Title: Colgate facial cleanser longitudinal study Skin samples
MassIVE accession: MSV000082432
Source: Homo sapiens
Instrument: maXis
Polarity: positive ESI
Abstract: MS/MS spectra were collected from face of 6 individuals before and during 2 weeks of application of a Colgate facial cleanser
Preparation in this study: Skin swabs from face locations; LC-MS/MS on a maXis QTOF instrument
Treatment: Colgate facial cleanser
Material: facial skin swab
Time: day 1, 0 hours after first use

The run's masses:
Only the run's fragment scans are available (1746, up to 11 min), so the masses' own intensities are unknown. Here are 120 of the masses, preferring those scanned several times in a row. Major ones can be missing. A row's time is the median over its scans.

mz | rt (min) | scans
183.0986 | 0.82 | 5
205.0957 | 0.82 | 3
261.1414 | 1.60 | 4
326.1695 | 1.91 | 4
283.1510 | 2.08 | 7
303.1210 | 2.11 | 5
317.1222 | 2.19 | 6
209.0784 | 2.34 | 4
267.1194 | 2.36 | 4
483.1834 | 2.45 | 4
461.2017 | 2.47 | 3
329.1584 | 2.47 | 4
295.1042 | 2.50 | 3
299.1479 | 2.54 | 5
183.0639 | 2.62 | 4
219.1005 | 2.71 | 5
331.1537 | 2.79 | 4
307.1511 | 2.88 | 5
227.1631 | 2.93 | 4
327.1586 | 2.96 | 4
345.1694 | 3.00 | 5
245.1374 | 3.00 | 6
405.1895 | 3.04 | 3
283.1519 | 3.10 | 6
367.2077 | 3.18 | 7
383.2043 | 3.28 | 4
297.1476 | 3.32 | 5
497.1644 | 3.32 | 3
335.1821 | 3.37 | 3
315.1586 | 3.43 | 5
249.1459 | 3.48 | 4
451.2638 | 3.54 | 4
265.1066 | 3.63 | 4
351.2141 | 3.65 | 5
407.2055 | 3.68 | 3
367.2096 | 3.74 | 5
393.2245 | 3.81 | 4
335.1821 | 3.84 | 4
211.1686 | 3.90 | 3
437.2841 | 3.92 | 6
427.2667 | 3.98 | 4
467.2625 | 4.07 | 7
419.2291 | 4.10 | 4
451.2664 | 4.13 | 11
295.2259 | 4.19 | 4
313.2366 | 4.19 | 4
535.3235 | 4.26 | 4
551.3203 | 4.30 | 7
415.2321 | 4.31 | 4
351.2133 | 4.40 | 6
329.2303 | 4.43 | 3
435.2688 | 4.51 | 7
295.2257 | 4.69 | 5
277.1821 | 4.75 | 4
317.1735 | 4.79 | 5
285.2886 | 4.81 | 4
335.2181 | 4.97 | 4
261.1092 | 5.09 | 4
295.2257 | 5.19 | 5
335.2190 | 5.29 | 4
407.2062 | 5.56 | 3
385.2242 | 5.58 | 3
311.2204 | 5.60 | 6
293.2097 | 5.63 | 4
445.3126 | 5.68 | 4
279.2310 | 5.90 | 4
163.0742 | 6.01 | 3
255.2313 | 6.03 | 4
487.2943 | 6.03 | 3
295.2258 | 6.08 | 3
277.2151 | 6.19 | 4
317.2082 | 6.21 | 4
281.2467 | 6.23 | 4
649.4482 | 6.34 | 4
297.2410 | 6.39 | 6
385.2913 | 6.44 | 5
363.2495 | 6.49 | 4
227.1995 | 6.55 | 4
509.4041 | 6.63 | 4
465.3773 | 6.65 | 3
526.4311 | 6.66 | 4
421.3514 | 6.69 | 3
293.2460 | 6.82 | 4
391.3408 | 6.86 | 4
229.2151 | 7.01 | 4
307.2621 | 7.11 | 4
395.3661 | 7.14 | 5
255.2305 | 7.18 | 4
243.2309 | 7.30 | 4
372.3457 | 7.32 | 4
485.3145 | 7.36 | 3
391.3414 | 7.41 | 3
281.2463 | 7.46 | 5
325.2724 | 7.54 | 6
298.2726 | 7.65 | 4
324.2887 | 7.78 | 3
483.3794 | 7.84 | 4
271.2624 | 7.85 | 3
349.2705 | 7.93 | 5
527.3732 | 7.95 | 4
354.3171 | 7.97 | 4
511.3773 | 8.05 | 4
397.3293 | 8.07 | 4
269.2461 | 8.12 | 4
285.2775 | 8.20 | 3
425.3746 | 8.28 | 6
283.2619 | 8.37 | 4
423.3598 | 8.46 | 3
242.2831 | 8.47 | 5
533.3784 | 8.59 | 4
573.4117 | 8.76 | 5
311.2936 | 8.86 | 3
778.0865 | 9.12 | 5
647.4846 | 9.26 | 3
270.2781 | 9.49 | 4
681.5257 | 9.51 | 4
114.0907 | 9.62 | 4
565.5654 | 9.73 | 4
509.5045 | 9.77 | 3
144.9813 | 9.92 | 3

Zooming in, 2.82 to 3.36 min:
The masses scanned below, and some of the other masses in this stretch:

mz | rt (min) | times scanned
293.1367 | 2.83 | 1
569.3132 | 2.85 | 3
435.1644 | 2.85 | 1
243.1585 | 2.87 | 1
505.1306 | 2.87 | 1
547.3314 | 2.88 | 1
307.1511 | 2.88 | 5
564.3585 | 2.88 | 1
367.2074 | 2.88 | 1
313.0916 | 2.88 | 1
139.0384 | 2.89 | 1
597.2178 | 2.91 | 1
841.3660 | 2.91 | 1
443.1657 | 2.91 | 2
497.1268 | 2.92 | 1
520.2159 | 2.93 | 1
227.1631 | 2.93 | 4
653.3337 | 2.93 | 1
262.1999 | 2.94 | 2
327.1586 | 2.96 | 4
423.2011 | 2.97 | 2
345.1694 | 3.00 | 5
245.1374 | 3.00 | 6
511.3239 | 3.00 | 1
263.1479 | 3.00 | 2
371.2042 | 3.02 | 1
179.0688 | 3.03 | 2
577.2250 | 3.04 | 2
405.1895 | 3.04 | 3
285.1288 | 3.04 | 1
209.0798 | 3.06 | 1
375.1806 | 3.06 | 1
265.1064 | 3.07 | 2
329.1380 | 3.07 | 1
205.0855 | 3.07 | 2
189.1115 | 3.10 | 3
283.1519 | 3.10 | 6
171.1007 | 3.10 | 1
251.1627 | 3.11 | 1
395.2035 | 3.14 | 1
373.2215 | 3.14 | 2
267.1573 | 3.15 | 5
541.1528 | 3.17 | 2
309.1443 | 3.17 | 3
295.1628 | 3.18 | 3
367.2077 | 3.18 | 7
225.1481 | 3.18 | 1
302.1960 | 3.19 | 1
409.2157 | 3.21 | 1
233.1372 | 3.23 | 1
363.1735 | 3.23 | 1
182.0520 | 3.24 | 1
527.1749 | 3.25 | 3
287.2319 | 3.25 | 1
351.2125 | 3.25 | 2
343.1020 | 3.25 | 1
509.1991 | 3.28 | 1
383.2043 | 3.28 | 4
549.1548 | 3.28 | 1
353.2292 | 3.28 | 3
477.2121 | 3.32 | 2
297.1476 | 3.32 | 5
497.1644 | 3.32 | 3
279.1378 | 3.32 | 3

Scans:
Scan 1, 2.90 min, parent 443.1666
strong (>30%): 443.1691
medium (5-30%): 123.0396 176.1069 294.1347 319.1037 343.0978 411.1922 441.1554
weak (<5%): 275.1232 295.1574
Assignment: Best ion formula, uncertain: C22H28NaO8+. This scan alone may not settle the call.

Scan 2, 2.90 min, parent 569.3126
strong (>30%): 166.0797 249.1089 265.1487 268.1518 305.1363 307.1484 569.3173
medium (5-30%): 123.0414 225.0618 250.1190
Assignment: Best ion formula, uncertain: C24H50NaO13+. This ion alone may not settle the call.

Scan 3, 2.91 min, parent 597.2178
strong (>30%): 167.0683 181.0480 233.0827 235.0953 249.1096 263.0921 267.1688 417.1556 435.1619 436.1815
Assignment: Best ion formula, uncertain: C28H37O14+.

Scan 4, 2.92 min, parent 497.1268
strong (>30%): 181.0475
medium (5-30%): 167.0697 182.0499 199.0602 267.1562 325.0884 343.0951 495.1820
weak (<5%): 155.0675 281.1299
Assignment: Best ion formula, uncertain: C22H25O13+. This scan alone may not settle the call. Some main peaks are unassigned, so the spectrum may be mixed.

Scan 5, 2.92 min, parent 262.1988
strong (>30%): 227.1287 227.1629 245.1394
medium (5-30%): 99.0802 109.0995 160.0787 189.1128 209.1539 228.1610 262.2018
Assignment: Ion formula C13H28NO4+; adduct and structure open. This scan alone may not settle the call.

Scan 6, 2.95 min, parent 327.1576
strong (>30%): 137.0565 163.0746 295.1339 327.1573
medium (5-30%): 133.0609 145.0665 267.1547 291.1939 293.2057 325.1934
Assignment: Ion C20H23O4+, likely [M+H]+ of C20H22O4; structure open. Some main peaks are unassigned, so the spectrum may be mixed.

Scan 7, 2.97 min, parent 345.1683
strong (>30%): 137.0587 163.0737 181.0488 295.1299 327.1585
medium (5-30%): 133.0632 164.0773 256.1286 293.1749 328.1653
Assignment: Ion C20H25O5+, likely [M+H]+ of C20H24O5; structure open. Estimated probability 0.84.
Structure candidates, most likely first: Secoisolariciresinol, COc1cc(CC(CO)C(CO)Cc2ccc(O)c(OC)c2)ccc1O as [M+H-H2O]+: 0.10 | 3,4-Divanillyltetrahydrofuran, COc1cc(CC2COCC2Cc2ccc(O)c(OC)c2)ccc1O as [M+H]+: 0.10 | not listed: 0.80
Annotated peaks: 327.1585: C20H23O4+ loss of H2O | 295.1299: C19H19O3+ | 181.0488: C9H9O4+ | 163.0737: C10H11O2+ | 137.0587: C8H9O2+ | 133.0632: C9H9O+

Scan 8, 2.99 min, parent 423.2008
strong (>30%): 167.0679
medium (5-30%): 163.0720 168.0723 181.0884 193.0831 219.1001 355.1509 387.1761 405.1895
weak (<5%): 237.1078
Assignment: Best ion formula, uncertain: C22H31O8+. This scan alone may not settle the call. Some main peaks are unassigned, so the spectrum may be mixed.

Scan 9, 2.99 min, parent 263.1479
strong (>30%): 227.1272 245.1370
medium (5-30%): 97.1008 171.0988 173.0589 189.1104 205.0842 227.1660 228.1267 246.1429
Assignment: Ion C12H23O6+, likely [M+H]+ of C12H22O6; structure open. Estimated probability 0.92. Likely class: Hydroxy acids and derivatives. This scan alone may not settle the call.
Annotated peaks: 245.1370: C12H21O5+ loss of H2O | 227.1272: C12H19O4+ loss of 2 H2O | 189.1104: C9H17O4+ loss of C3H6O2 | 97.1008: C7H13+

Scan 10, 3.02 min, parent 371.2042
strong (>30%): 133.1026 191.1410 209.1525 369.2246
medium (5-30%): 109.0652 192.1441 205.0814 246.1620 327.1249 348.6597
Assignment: Best ion formula, uncertain: C19H31O7+. Some main peaks are unassigned, so the spectrum may be mixed.

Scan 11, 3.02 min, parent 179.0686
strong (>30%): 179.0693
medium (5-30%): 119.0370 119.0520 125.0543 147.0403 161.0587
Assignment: Ion formula C10H11O3+; adduct and structure open.

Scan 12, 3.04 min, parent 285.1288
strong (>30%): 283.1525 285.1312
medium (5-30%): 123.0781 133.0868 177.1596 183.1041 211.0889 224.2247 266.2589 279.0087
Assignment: Comes out with scan 9, and the two masses fit one molecule, C12H22O6, as [M+H]+ there and [M+Na]+ here. The ion is then C12H22NaO6+.

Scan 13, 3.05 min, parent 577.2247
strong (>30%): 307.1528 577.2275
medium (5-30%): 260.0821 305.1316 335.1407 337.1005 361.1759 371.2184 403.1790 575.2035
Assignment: Best ion formula, uncertain: C27H38NaO12+. This scan alone may not settle the call. Estimated probability 0.79.
Structure candidates for C27H38O12 [M+Na]+, most likely first: Ssioriside, COc1cc(CC(CO)C(COC2OCC(O)C(O)C2O)Cc2cc(OC)c(O)c(OC)c2)cc(OC)c1O: 0.27 | not listed: 0.73
Annotated peaks: 577.2275: C27H38NaO12+ (precursor) | 403.1790: C15H31O12+ | 361.1759: C22H26NaO3+

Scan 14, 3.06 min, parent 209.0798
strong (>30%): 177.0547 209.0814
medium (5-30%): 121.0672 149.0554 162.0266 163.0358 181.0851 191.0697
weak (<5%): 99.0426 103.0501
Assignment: Ion C11H13O4+, likely [M+H]+ of C11H12O4; structure open. Estimated probability 0.86.
Structure candidates for C11H12O4 [M+H]+, most likely first: Sinapaldehyde, COc1cc(C=CC=O)cc(OC)c1O: 0.16 | not listed: 0.84
Annotated peaks: 209.0814: C11H13O4+ (precursor) | 191.0697: C11H11O3+ loss of H2O | 181.0851: C10H13O3+ loss of CO | 177.0547: C10H9O3+ loss of CH4O | 99.0426: C5H7O2+

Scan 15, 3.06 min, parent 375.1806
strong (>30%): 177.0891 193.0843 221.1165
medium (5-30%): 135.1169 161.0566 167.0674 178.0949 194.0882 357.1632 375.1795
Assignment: Ion formula C21H27O6+; adduct and structure open. This scan alone may not settle the call. Some main peaks are unassigned, so the spectrum may be mixed.

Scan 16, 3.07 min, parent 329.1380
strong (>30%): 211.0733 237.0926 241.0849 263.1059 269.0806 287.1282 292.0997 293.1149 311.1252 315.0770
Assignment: Ion C19H21O5+, likely [M+H]+ of C19H20O5; structure open.

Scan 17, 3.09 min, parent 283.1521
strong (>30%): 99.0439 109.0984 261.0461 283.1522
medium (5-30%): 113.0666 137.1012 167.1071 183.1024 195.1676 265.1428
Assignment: Best ion formula, uncertain: C15H23O5+. This scan alone may not settle the call. Some main peaks are unassigned, so the spectrum may be mixed.

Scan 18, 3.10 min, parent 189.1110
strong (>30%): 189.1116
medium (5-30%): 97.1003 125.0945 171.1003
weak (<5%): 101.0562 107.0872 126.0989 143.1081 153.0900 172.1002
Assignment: Azelaic acid, C9H16O4, [M+H]+, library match (level 2). SMILES O=C(O)CCCCCCCC(=O)O Shorthand FA 9:1;O2.
Annotated peaks: 189.1116: C9H17O4+ (precursor) | 171.1003: C9H15O3+ loss of H2O | 153.0900: C9H13O2+ loss of 2 H2O | 97.1003: C7H13+ loss of C2H4O4

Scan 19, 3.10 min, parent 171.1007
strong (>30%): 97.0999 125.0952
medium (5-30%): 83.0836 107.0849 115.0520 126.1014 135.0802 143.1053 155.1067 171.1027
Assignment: Appears at about the same time as scan 18, and the two masses fit one molecule, C9H16O4, as [M+H]+ there and [M+H-H2O]+ here. That would make the ion C9H15O3+.
Annotated peaks: 171.1027: C9H15O3+ (precursor) | 143.1053: C8H15O2+ loss of CO | 135.0802: C9H11O+ loss of 2 H2O | 125.0952: C8H13O+ loss of CH2O2 | 107.0849: C8H11+ loss of CH2O2 + H2O | 97.0999: C7H13+ loss of C2H2O3

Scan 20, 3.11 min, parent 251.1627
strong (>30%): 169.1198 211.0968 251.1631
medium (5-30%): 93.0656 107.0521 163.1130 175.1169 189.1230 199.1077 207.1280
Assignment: Best ion formula, uncertain: C15H23O3+. This scan alone may not settle the call. Some main peaks are unassigned, so the spectrum may be mixed.

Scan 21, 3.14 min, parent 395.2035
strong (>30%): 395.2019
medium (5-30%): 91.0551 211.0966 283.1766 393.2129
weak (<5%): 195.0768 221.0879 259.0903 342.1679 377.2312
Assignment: Best ion formula, uncertain: C19H32NaO7+. This ion alone may not settle the call.

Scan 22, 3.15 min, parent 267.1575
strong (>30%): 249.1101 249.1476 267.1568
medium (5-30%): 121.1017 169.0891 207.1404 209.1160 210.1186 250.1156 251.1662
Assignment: Ion C15H23O4+, likely [M+H]+ of C15H22O4; structure open.

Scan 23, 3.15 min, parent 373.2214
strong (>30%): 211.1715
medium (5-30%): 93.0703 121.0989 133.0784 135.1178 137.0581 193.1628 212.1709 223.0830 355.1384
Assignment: Ion C19H33O7+, likely [M+H]+ of C19H32O7; structure open. Some main peaks are unassigned, so the spectrum may be mixed.

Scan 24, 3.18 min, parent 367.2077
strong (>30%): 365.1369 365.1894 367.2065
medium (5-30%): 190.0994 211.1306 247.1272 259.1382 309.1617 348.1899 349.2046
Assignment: Best ion formula, uncertain: C18H32NaO6+. This scan alone may not settle the call.

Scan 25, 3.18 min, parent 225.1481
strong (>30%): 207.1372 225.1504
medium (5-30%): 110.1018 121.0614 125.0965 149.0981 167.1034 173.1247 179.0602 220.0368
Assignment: Mass differences fit H2O to 207.1372.

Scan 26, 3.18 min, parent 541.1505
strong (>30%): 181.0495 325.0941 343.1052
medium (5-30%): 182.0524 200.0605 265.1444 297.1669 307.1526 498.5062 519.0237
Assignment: Best ion formula, uncertain: C24H29O14+. This scan alone may not settle the call.

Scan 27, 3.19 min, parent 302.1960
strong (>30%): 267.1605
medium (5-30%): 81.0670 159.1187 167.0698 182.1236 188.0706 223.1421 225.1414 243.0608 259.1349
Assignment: Best ion formula, uncertain: C15H28NO5+.

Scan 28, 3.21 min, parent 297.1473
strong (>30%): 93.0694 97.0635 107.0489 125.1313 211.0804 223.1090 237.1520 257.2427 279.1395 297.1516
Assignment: By mass alone: 125.1313 C9H17+, 93.0694 C7H9+.

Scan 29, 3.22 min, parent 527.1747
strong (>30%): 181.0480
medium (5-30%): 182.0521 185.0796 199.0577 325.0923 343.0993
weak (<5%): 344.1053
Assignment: Tentatively COc1cc(C(=O)OCC2OC(Oc3cc(OC)c(OC)c(OC)c3)C(O)C(O)C2O)cc(OC)c1O or a related isomer (C24H30O13, [M+H]+). Estimated probability 0.53.
Structure candidates for C24H30O13 [M+H]+, most likely first: COc1cc(C(=O)OCC2OC(Oc3cc(OC)c(OC)c(OC)c3)C(O)C(O)C2O)cc(OC)c1O: 0.12 | COc1cc(OC)c(OC2OC(COC(=O)c3cc(OC)c(O)c(OC)c3)C(O)C(O)C2O)c(OC)c1 (in silico): 0.04 | not listed: 0.84
Annotated peaks: 343.0993: C15H19O9+ | 325.0923: C15H17O8+ | 185.0796: C9H13O4+ | 181.0480: C9H9O4+

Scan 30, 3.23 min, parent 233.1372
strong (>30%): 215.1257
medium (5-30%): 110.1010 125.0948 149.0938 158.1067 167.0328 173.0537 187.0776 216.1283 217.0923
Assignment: Ion C11H21O5+, likely [M+H]+ of C11H20O5; structure open. This scan alone may not settle the call. Estimated probability 0.92.
Structure candidates for C11H20O5 [M+H]+, most likely first: 9-(2-hydroxyethoxy)-9-oxononanoic acid, O=C(O)CCCCCCCC(=O)OCCO (in silico): 0.17 | not listed: 0.83
Annotated peaks: 215.1257: C11H19O4+ loss of H2O | 125.0948: C8H13O+

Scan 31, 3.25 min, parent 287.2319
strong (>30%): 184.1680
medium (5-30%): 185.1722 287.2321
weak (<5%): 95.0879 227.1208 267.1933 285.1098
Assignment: Best ion formula, uncertain: C15H31N2O3+. This scan alone may not settle the call. Estimated probability 0.77.
Structure candidates for C15H30N2O3 [M+H]+, most likely first: carboxymethyl-dimethyl-[3-(octanoylamino)propyl]azanium, CCCCCCCC(=O)NCCC[N+](C)(C)CC(=O)[O-]: 0.33 | not listed: 0.67
Annotated peaks: 287.2321: C15H31N2O3+ (precursor) | 184.1680: C11H22NO+

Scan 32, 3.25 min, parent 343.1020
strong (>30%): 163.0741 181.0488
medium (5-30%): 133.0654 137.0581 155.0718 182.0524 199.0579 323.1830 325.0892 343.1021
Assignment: Best ion formula, uncertain: C15H19O9+. Estimated probability 0.83.
Annotated peaks: 343.1021: C15H19O9+ (precursor) | 325.0892: C15H17O8+ loss of H2O | 181.0488: C9H9O4+ | 163.0741: C10H11O2+ | 133.0654: C9H9O+

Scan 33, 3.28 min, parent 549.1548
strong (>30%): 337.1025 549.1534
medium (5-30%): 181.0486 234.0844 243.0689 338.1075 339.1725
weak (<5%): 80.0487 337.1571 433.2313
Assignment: Appears at about the same time as scan 29, and together they fit one molecule, C24H30O13, as [M+H]+ there and [M+Na]+ here. The ion is then C24H30NaO13+.
Annotated peaks: 549.1534: C24H30NaO13+ (precursor) | 337.1025: C18H18NaO5+ | 243.0689: C7H15O9+ | 181.0486: C9H9O4+

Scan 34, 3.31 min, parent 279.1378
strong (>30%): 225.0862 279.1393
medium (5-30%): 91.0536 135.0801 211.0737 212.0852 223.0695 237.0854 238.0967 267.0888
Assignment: Best ion formula, uncertain: C19H19O2+.

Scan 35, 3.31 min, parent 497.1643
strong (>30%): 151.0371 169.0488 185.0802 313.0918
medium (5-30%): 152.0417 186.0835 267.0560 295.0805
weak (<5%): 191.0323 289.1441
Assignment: Ion formula C23H29O12+; adduct and structure open. Estimated probability 0.97. Likely class: Tannins. This scan alone may not settle the call.
Annotated peaks: 313.0918: C14H17O8+ | 295.0805: C14H15O7+ | 289.1441: C17H21O4+ | 185.0802: C9H13O4+ | 169.0488: C8H9O4+

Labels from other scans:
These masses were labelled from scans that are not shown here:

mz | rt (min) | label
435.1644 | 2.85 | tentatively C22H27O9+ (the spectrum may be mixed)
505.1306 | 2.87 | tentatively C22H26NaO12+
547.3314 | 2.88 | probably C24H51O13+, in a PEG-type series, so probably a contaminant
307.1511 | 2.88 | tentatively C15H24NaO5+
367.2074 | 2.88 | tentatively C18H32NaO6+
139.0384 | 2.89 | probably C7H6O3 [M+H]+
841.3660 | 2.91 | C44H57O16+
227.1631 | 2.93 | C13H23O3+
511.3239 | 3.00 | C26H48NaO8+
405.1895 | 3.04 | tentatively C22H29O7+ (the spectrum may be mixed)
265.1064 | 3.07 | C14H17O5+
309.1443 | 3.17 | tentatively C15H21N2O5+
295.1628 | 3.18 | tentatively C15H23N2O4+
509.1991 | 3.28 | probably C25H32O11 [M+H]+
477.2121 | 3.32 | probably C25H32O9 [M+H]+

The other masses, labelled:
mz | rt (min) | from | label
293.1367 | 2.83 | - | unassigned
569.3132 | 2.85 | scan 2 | tentatively C24H50NaO13+
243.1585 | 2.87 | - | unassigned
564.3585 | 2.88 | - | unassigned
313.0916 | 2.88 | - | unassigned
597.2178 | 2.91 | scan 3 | tentatively C28H37O14+
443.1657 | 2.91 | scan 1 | tentatively C22H28NaO8+
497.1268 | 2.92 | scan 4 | tentatively C22H25O13+ (the spectrum may be mixed)
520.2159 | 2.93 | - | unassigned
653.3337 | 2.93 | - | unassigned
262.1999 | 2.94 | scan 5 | probably C13H28NO4+
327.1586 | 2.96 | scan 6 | probably C20H22O4 [M+H]+ (the spectrum may be mixed)
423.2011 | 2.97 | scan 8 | tentatively C22H31O8+ (the spectrum may be mixed)
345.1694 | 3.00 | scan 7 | probably C20H24O5 [M+H]+
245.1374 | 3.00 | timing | probably [M+H-H2O]+ of the molecule that gives 263.1479 (C12H22O6)
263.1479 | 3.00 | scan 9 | probably C12H22O6 [M+H]+
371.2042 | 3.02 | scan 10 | tentatively C19H31O7+ (the spectrum may be mixed)
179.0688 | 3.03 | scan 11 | probably C10H11O3+
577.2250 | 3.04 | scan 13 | tentatively C27H38NaO12+
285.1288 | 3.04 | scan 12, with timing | probably [M+Na]+ of the molecule that gives 263.1479 (C12H22O6)
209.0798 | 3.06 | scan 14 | probably C11H12O4 [M+H]+
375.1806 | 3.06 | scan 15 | probably C21H27O6+ (the spectrum may be mixed)
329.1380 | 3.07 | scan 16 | probably C19H20O5 [M+H]+
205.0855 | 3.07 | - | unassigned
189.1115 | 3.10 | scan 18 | putatively Azelaic acid, C9H16O4 [M+H]+
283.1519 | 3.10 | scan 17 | tentatively C15H23O5+ (the spectrum may be mixed)
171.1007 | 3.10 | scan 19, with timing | probably [M+H-H2O]+ of the molecule that gives 189.1115 (putatively Azelaic acid)
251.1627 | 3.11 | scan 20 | tentatively C15H23O3+ (the spectrum may be mixed)
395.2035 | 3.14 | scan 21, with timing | probably [M+Na]+ of the molecule that gives 373.2215 (C19H32O7)
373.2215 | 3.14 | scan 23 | probably C19H32O7 [M+H]+ (the spectrum may be mixed)
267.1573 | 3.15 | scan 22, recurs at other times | probably C15H22O4 [M+H]+ (perhaps background, or a peak's tail)
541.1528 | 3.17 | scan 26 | tentatively C24H29O14+
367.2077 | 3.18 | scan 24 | tentatively C18H32NaO6+
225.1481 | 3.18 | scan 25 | unassigned
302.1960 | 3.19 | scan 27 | tentatively C15H28NO5+
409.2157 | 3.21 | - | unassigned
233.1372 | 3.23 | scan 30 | probably C11H20O5 [M+H]+
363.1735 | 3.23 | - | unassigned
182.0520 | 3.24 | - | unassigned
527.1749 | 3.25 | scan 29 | tentatively COc1cc(C(=O)OCC2OC(Oc3cc(OC)c(OC)c(OC)c3)C(O)C(O)C2O)cc(OC)c1O or an isomer, C24H30O13 [M+H]+
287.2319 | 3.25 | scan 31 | tentatively C15H31N2O3+
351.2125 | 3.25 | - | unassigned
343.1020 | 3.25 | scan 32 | tentatively C15H19O9+
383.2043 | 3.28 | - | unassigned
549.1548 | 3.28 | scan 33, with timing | probably [M+Na]+ of the molecule that gives 527.1749 (C24H30O13)
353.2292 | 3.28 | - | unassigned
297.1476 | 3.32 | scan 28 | unassigned
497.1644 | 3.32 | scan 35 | probably C23H29O12+
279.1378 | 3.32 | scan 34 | tentatively C19H19O2+

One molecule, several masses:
- At 3.00 min, 3 masses probably come from one molecule, C12H22O6: 263.1479 [M+H]+, 285.1288 [M+Na]+ and 245.1374 [M+H-H2O]+.
- At 3.10 min, 2 masses probably come from one molecule, putatively Azelaic acid (C9H16O4): 189.1115 [M+H]+ and 171.1007 [M+H-H2O]+.
- At 3.14 min, 2 masses probably come from one molecule, C19H32O7: 373.2215 [M+H]+ and 395.2035 [M+Na]+.
- At 3.25 min, 2 masses probably come from one molecule, tentatively COc1cc(C(=O)OCC2OC(Oc3cc(OC)c(OC)c(OC)c3)C(O)C(O)C2O)cc(OC)c1O or an isomer (C24H30O13): 527.1749 [M+H]+ and 549.1548 [M+Na]+.